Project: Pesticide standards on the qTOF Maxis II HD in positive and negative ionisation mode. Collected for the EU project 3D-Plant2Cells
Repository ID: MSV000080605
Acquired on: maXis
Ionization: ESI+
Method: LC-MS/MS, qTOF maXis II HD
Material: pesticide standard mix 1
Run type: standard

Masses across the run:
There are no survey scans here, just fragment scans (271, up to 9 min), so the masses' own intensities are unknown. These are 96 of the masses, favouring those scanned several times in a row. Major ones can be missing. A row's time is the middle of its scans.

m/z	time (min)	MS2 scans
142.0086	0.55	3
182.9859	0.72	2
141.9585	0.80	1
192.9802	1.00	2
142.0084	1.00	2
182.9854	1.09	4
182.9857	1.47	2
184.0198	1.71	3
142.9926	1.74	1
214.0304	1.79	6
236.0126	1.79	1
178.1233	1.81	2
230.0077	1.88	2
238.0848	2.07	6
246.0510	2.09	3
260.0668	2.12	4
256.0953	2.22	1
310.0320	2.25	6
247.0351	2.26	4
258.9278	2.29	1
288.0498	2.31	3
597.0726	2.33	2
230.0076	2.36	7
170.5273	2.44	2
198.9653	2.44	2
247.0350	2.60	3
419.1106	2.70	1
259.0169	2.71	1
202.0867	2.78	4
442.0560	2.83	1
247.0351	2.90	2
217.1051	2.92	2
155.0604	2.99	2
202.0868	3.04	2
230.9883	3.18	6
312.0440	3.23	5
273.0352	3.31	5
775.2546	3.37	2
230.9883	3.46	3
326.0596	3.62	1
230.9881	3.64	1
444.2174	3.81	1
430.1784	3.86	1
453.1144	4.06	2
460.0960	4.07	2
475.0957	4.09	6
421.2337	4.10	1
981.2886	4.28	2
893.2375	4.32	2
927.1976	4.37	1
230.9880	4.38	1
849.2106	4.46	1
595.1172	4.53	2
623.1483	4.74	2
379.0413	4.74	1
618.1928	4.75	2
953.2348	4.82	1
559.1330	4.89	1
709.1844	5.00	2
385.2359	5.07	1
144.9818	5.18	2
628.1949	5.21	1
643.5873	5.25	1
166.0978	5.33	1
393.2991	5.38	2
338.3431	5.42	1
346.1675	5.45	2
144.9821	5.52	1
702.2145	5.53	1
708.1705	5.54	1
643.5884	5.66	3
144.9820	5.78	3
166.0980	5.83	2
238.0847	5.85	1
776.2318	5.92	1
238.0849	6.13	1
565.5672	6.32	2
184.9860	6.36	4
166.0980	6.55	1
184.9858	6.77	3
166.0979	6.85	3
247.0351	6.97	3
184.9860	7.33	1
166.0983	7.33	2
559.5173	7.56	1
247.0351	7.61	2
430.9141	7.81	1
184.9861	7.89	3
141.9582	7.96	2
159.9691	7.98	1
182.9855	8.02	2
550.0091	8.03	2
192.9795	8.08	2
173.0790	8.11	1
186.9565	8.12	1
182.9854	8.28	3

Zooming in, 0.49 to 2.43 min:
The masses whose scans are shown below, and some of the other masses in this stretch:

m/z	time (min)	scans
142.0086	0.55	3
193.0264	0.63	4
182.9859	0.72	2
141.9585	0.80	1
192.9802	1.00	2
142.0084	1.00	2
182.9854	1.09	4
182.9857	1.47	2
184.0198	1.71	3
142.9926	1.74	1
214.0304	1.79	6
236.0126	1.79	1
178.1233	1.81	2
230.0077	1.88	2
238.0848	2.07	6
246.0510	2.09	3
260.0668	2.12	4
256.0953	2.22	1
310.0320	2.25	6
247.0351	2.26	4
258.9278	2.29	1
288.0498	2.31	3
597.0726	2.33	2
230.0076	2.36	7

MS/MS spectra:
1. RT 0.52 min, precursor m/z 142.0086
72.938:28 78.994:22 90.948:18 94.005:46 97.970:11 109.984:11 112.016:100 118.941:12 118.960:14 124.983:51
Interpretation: Tentative composition C2H9NO2PS+. Some main peaks are unassigned, so the spectrum may be mixed.

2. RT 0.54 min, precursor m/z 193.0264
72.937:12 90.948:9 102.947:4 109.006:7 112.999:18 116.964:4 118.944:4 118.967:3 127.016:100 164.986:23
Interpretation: Reads as inorganic or metal-containing ion. (p = 0.80)

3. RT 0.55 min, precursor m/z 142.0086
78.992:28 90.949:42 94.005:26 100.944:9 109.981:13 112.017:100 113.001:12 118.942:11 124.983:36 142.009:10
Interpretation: Tentative composition C2H9NO2PS+. Some main peaks are unassigned, so the spectrum may be mixed.

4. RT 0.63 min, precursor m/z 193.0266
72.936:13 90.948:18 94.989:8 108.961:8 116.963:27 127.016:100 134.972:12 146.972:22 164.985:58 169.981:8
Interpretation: Reads as inorganic or metal-containing ion. This scan alone may not settle the call. (p = 0.78)

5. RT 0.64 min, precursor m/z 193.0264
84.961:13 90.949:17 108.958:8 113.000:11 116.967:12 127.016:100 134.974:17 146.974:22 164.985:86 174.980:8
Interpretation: Reads as inorganic or metal-containing ion. This scan alone may not settle the call. (p = 0.78)

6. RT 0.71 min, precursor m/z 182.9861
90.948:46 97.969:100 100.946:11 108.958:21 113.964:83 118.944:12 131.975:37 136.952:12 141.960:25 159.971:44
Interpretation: Reads as inorganic or metal-containing ion. (p = 0.80)

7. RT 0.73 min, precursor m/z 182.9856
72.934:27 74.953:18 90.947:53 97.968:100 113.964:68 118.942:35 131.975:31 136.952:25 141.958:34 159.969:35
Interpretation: Reads as inorganic or metal-containing ion. (p = 0.80)

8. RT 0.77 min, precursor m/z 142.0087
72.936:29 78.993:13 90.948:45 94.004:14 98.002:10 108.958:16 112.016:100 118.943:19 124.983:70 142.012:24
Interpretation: Tentative composition C2H9NO2PS+. Some main peaks are unassigned, so the spectrum may be mixed.

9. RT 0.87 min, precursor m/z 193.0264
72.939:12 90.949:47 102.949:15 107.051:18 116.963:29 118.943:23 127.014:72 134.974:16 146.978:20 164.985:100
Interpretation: Reads as inorganic or metal-containing ion. (p = 0.80)

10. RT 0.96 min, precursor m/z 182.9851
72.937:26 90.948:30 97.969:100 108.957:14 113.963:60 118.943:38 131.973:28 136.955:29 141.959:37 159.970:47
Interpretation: Reads as inorganic or metal-containing ion. (p = 0.80)

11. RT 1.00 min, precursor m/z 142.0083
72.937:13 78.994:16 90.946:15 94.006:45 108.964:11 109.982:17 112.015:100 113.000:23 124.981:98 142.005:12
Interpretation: Tentative composition C2H9NO2PS+.

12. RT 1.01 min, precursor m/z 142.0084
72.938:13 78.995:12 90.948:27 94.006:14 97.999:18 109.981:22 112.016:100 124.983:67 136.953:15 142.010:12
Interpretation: Tentative composition C2H9NO2PS+. Some main peaks are unassigned, so the spectrum may be mixed.

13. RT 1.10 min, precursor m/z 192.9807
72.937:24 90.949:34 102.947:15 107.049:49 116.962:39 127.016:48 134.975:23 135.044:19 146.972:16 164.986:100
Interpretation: Reads as inorganic or metal-containing ion. (p = 0.80)

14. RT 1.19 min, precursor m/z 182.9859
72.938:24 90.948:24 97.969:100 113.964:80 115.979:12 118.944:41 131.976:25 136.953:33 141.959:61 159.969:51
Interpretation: Reads as inorganic or metal-containing ion. (p = 0.80)

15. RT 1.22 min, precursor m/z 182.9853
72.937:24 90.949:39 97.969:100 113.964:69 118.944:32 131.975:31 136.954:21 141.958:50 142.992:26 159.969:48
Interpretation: Reads as inorganic or metal-containing ion. (p = 0.65)

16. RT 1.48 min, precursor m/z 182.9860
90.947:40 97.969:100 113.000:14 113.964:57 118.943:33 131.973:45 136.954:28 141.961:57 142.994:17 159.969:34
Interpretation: Reads as inorganic or metal-containing ion. (p = 0.80)

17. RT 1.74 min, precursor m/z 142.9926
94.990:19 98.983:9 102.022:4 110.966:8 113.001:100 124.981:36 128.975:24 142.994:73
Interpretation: Composition C2H8O3PS+; not identified further. Possibly formed in the source.

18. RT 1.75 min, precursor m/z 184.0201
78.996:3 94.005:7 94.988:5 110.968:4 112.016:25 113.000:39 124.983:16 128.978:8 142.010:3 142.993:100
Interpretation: Composition C4H11NO3PS+; not identified further. (p = 1.00).
Fragment ions:
  m/z 142.993 C2H8O3PS+ (C2H3N lost)
  m/z 128.978 CH6O3PS+ (C3H5N lost)
  m/z 112.016 CH7NO3P+ (C3H4S lost)

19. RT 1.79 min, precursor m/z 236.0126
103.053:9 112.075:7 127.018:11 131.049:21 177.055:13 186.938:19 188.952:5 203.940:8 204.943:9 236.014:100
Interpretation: Composition C5H12NNaO4PS+; not identified further. Another ion of the same compound would help confirm this.

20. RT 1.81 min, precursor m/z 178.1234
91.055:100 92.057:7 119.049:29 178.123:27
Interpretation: Composition C11H16NO+; not identified further. (p = 0.99).
Fragment ions:
  m/z 178.123 C11H16NO+ (precursor)
  m/z 119.049 C8H7O+ (C3H9N lost)
  m/z 91.055 C7H7+ (C4H9NO lost)
Possible structures for C11H16NO [M]+ (probability):
  (2-formylphenyl)methyl-trimethylazanium, C[N+](C)(C)Cc1ccccc1C=O 0.38
  (4-formylphenyl)methyl-trimethylazanium, C[N+](C)(C)Cc1ccc(C=O)cc1 0.25
  trimethyl-(2-oxo-1-phenylethyl)azanium, C[N+](C)(C)C(C=O)c1ccccc1 0.05
  trimethyl(phenacyl)azanium, C[N+](C)(C)CC(=O)c1ccccc1 0.05
  something else 0.27

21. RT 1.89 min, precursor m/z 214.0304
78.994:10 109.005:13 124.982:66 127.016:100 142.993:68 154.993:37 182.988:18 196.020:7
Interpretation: [M+H]+ of Omethoate (C5H12NO4PS); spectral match. CNC(=O)CSP(=O)(OC)OC.
Fragment ions:
  m/z 196.020 C5H11NO3PS+ (H2O lost)
  m/z 182.988 C4H8O4PS+ (CH5N lost)
  m/z 154.993 C3H8O3PS+ (C2H5NO lost)
  m/z 142.993 C2H8O3PS+ (C3H5NO lost)
  m/z 127.016 C2H8O4P+ (C3H5NS lost)
  m/z 109.005 C2H6O3P+

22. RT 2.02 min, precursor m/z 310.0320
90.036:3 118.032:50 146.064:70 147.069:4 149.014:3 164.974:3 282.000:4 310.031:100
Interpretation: Putatively Vamidothion (C8H18NO4PS2, [M+Na]+): CNC(=O)C(C)SCCSP(=O)(OC)OC A positional isomer or stereoisomer could give the same spectrum.
Fragment ions:
  m/z 310.031 C8H18NNaO4PS2+ (precursor)
  m/z 282.000 C6H14NNaO4PS2+ (C2H4 lost)
  m/z 146.064 C6H12NOS+ (piece *CCSC(C)C(=O)NC)
  m/z 118.032 C4H8NOS+ (piece *SC(C)C(=O)NC)

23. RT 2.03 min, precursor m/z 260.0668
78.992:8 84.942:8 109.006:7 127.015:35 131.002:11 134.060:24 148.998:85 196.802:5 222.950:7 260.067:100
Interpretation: Tentative: Dicrotophos (C8H16NO5P, [M+Na]+), O(C)P(=O)(OC)OC(C)=CC(=O)N(C)C, or a close isomer.
Fragment ions:
  m/z 260.067 C8H16NNaO5P+ (precursor)
  m/z 148.998 C2H7NaO4P+
  m/z 134.060 C8H8NO+

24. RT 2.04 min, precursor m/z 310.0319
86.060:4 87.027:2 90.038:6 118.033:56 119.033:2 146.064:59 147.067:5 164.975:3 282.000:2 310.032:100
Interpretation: Level 2: Vamidothion | C8H18NO4PS2 | [M+Na]+ | CNC(=O)C(C)SCCSP(=O)(OC)OC.
Fragment ions:
  m/z 310.032 C8H18NNaO4PS2+ (precursor)
  m/z 282.000 C6H14NNaO4PS2+ (C2H4 lost)
  m/z 164.975 C2H7NaO3PS+
  m/z 146.064 C6H12NOS+ (piece *CCSC(C)C(=O)NC)
  m/z 118.033 C4H8NOS+ (piece *SC(C)C(=O)NC)
  m/z 90.038 C3H8NS+
  m/z 87.027 C4H7S+
  m/z 86.060 C4H8NO+ (piece *C(C)C(=O)NC)

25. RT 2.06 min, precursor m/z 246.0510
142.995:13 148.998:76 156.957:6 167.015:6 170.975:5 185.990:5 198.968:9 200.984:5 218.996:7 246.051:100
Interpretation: Tentatively Monocrotophos, CNC(=O)C=C(C)OP(=O)(OC)OC (C7H14NO5P, [M+Na]+). (p = 0.64). Class: Organic phosphoric acids and derivatives.
Fragment ions:
  m/z 246.051 C7H14NNaO5P+ (precursor)
  m/z 148.998 C2H7NaO4P+ (C5H7NO lost)
Possible structures for C7H14NO5P [M+Na]+ (probability):
  Monocrotophos, CNC(=O)C=C(C)OP(=O)(OC)OC 0.64
  something else 0.36

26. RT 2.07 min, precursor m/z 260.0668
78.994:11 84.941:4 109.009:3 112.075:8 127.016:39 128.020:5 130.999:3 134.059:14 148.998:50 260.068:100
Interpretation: [M+Na]+ of C8H16NO5P; a weak lead is Dicrotophos, COP(=O)(OC)OC(C)=CC(=O)N(C)C or something close to it. (p = 0.59).
Fragment ions:
  m/z 260.068 C8H16NNaO5P+ (precursor)
  m/z 148.998 C2H7NaO4P+
  m/z 134.059 C6H9NNaO+
  m/z 112.075 C6H10NO+
Possible structures for C8H16NO5P [M+Na]+ (probability):
  Dicrotophos, COP(=O)(OC)OC(C)=CC(=O)N(C)C 0.50
  something else 0.50

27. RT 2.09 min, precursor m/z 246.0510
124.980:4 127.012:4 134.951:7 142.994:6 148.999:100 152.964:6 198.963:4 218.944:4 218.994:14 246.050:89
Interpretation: Tentatively Monocrotophos, CNC(=O)C=C(C)OP(=O)(OC)OC (C7H14NO5P, [M+Na]+).

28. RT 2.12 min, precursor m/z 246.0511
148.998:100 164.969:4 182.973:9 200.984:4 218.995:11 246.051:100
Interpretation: Level 2: Monocrotophos | C7H14NO5P | [M+Na]+ | O(C)P(=O)(OC)OC(C)=CC(=O)NC.
Fragment ions:
  m/z 246.051 C7H14NNaO5P+ (precursor)
  m/z 148.998 C2H7NaO4P+ (C5H7NO lost)

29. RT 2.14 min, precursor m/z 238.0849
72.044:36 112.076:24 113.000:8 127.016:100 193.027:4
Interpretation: Appears at about the same time as scan 23, and together they fit one molecule, C8H16NO5P, as [M+Na]+ there and [M+H]+ here. [M+H]+, C8H16NO5P, COP(=O)(OC)OC(C)=CC(=O)N(C)C, Dicrotophos [level 2] Regioisomers cannot be ruled out by MS2.
Fragment ions:
  m/z 193.027 C6H10O5P+ (C2H7N lost)
  m/z 127.016 C2H8O4P+
  m/z 113.000 CH6O4P+
  m/z 112.076 C6H10NO+ (piece *C(C)=CC(=O)N(C)C)
  m/z 72.044 C3H6NO+

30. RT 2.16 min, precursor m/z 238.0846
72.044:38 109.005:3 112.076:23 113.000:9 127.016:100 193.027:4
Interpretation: Elutes with scan 23, and the two masses fit one molecule, C8H16NO5P, as [M+Na]+ there and [M+H]+ here. Dicrotophos, C8H16NO5P, [M+H]+, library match (level 2). SMILES COP(=O)(OC)OC(C)=CC(=O)N(C)C.
Fragment ions:
  m/z 193.027 C6H10O5P+ (C2H7N lost)
  m/z 127.016 C2H8O4P+
  m/z 113.000 CH6O4P+
  m/z 112.076 C6H10NO+ (piece *C(C)=CC(=O)N(C)C)
  m/z 109.005 C2H6O3P+
  m/z 72.044 C3H6NO+

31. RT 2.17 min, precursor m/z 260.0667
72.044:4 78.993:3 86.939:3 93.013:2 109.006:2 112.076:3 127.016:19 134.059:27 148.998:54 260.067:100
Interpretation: Appears at about the same time as scan 29, and together they fit one molecule, C8H16NO5P, as [M+H]+ there and [M+Na]+ here. Dicrotophos, C8H16NO5P, [M+Na]+, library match (level 2). SMILES COP(=O)(OC)OC(C)=CC(=O)N(C)C.
Fragment ions:
  m/z 260.067 C8H16NNaO5P+ (precursor)
  m/z 148.998 C2H7NaO4P+
  m/z 134.059 C6H9NNaO+
  m/z 112.076 C6H10NO+ (piece *C(C)=CC(=O)N(C)C)
  m/z 72.044 C3H6NO+

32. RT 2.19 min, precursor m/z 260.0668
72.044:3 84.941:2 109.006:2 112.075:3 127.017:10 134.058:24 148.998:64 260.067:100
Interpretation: Appears at about the same time as scan 29, and together they fit one molecule, C8H16NO5P, as [M+H]+ there and [M+Na]+ here. Level 2: Dicrotophos | C8H16NO5P | [M+Na]+ | COP(=O)(OC)OC(C)=CC(=O)N(C)C.
Fragment ions:
  m/z 260.067 C8H16NNaO5P+ (precursor)
  m/z 148.998 C2H7NaO4P+
  m/z 134.058 C6H9NNaO+
  m/z 72.044 C3H6NO+

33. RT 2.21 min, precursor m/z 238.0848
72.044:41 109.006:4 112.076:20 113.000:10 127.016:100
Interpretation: Comes out with scan 23, and the two masses fit one molecule, C8H16NO5P, as [M+Na]+ there and [M+H]+ here. Level 2: Dicrotophos | C8H16NO5P | [M+H]+ | COP(=O)(OC)OC(C)=CC(=O)N(C)C.
Fragment ions:
  m/z 127.016 C2H8O4P+
  m/z 113.000 CH6O4P+
  m/z 112.076 C6H10NO+ (piece *C(C)=CC(=O)N(C)C)
  m/z 109.006 C2H6O3P+
  m/z 72.044 C3H6NO+

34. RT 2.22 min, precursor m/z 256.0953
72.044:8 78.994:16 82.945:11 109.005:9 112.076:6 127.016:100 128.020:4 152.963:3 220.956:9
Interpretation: Tentative composition C8H19NO6P+. (p = 0.80).
Fragment ions:
  m/z 127.016 C2H8O4P+
  m/z 112.076 C6H10NO+
  m/z 109.005 C2H6O3P+
  m/z 72.044 C3H6NO+

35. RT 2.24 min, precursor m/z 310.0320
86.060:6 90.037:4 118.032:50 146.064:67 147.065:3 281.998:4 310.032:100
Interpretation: C8H18NO4PS2, seen as [M+Na]+. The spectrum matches Vamidothion, CNC(=O)C(C)SCCSP(=O)(OC)OC (MSI level 2). Stereochemistry is not determined.
Fragment ions:
  m/z 310.032 C8H18NNaO4PS2+ (precursor)
  m/z 146.064 C6H12NOS+ (piece *CCSC(C)C(=O)NC)
  m/z 118.032 C4H8NOS+ (piece *SC(C)C(=O)NC)
  m/z 90.037 C3H8NS+
  m/z 86.060 C4H8NO+ (piece *C(C)C(=O)NC)

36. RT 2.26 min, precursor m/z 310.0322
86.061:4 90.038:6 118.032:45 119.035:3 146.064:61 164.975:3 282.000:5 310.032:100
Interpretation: Putatively Vamidothion (C8H18NO4PS2, [M+Na]+): N(C)C(=O)C(C)SCCSP(=O)(OC)OC No standard was run, so an isomer is possible.
Fragment ions:
  m/z 310.032 C8H18NNaO4PS2+ (precursor)
  m/z 282.000 C6H14NNaO4PS2+ (C2H4 lost)
  m/z 164.975 C2H7NaO3PS+
  m/z 146.064 C6H12NOS+ (piece *CCSC(C)C(=O)NC)
  m/z 118.032 C4H8NOS+ (piece *SC(C)C(=O)NC)
  m/z 90.038 C3H8NS+
  m/z 86.061 C4H8NO+ (piece *C(C)C(=O)NC)

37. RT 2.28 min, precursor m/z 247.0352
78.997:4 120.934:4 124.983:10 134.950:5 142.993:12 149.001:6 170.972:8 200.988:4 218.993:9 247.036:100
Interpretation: Tentatively Dimethoate, CNC(=O)CSP(=S)(OC)OC (C5H12NO3PS2, [M+NH4]+).

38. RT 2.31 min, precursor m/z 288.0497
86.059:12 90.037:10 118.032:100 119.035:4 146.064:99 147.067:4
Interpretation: This mass peaks at the same time as that of scan 22, and the two masses fit one molecule, C8H18NO4PS2, as [M+Na]+ there and [M+H]+ here. C8H18NO4PS2, seen as [M+H]+. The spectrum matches Vamidothion, CNC(=O)C(C)SCCSP(=O)(OC)OC (MSI level 2). A positional isomer or stereoisomer could give the same spectrum.
Fragment ions:
  m/z 146.064 C6H12NOS+ (piece *CCSC(C)C(=O)NC)
  m/z 118.032 C4H8NOS+ (piece *SC(C)C(=O)NC)
  m/z 90.037 C3H8NS+
  m/z 86.059 C4H8NO+ (piece *C(C)C(=O)NC)

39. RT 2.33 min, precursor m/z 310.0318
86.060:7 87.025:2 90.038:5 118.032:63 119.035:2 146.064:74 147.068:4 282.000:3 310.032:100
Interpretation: Level 2: Vamidothion | C8H18NO4PS2 | [M+Na]+ | CNC(=O)C(C)SCCSP(=O)(OC)OC.
Fragment ions:
  m/z 310.032 C8H18NNaO4PS2+ (precursor)
  m/z 282.000 C6H14NNaO4PS2+ (C2H4 lost)
  m/z 146.064 C6H12NOS+ (piece *CCSC(C)C(=O)NC)
  m/z 118.032 C4H8NOS+ (piece *SC(C)C(=O)NC)
  m/z 90.038 C3H8NS+
  m/z 86.060 C4H8NO+ (piece *C(C)C(=O)NC)

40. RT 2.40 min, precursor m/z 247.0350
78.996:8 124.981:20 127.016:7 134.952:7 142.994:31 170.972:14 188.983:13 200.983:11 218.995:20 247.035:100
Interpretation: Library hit: Dimethoate; C5H12NO3PS2; [M+NH4]+; CNC(=O)CSP(=S)(OC)OC. No standard was run, so an isomer is possible.

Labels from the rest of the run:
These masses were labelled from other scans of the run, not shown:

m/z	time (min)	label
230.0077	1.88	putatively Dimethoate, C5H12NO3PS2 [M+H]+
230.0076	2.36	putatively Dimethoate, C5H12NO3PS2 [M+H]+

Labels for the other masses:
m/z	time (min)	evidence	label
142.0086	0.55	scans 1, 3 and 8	tentatively C2H9NO2PS+ (the spectrum may be mixed)
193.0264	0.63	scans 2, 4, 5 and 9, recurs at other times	probably an inorganic or metal-containing ion (perhaps background, or a peak's tail)
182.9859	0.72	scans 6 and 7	probably an inorganic or metal-containing ion
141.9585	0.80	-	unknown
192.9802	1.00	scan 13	probably an inorganic or metal-containing ion
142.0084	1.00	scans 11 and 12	tentatively C2H9NO2PS+
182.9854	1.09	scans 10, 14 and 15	probably an inorganic or metal-containing ion
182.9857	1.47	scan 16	probably an inorganic or metal-containing ion
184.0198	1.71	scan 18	C4H11NO3PS+
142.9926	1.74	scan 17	probably C2H8O3PS+
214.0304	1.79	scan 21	putatively Omethoate, C5H12NO4PS [M+H]+
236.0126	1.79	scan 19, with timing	probably [M+Na]+ of the molecule that gives 214.0304 (putatively Omethoate)
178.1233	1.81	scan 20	C11H16NO+
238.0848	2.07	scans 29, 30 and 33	putatively Dicrotophos, C8H16NO5P [M+H]+
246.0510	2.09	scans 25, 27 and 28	putatively Monocrotophos, C7H14NO5P [M+Na]+
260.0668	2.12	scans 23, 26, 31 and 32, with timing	probably [M+Na]+ of the molecule that gives 238.0848 (putatively Dicrotophos)
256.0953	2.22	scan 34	tentatively C8H19NO6P+
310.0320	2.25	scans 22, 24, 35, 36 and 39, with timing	probably [M+Na]+ of the molecule that gives 288.0498 (putatively Vamidothion)
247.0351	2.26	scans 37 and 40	putatively Dimethoate, C5H12NO3PS2 [M+NH4]+
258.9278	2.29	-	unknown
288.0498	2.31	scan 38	putatively Vamidothion, C8H18NO4PS2 [M+H]+
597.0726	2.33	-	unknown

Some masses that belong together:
- At 1.79 min, 2 masses probably come from one molecule, putatively Omethoate (C5H12NO4PS): 214.0304 [M+H]+ and 236.0126 [M+Na]+.
- At 2.07 min, 2 masses probably come from one molecule, putatively Dicrotophos (C8H16NO5P): 238.0848 [M+H]+ and 260.0668 [M+Na]+.
- At 2.31 min, 2 masses probably come from one molecule, putatively Vamidothion (C8H18NO4PS2): 288.0498 [M+H]+ and 310.0320 [M+Na]+.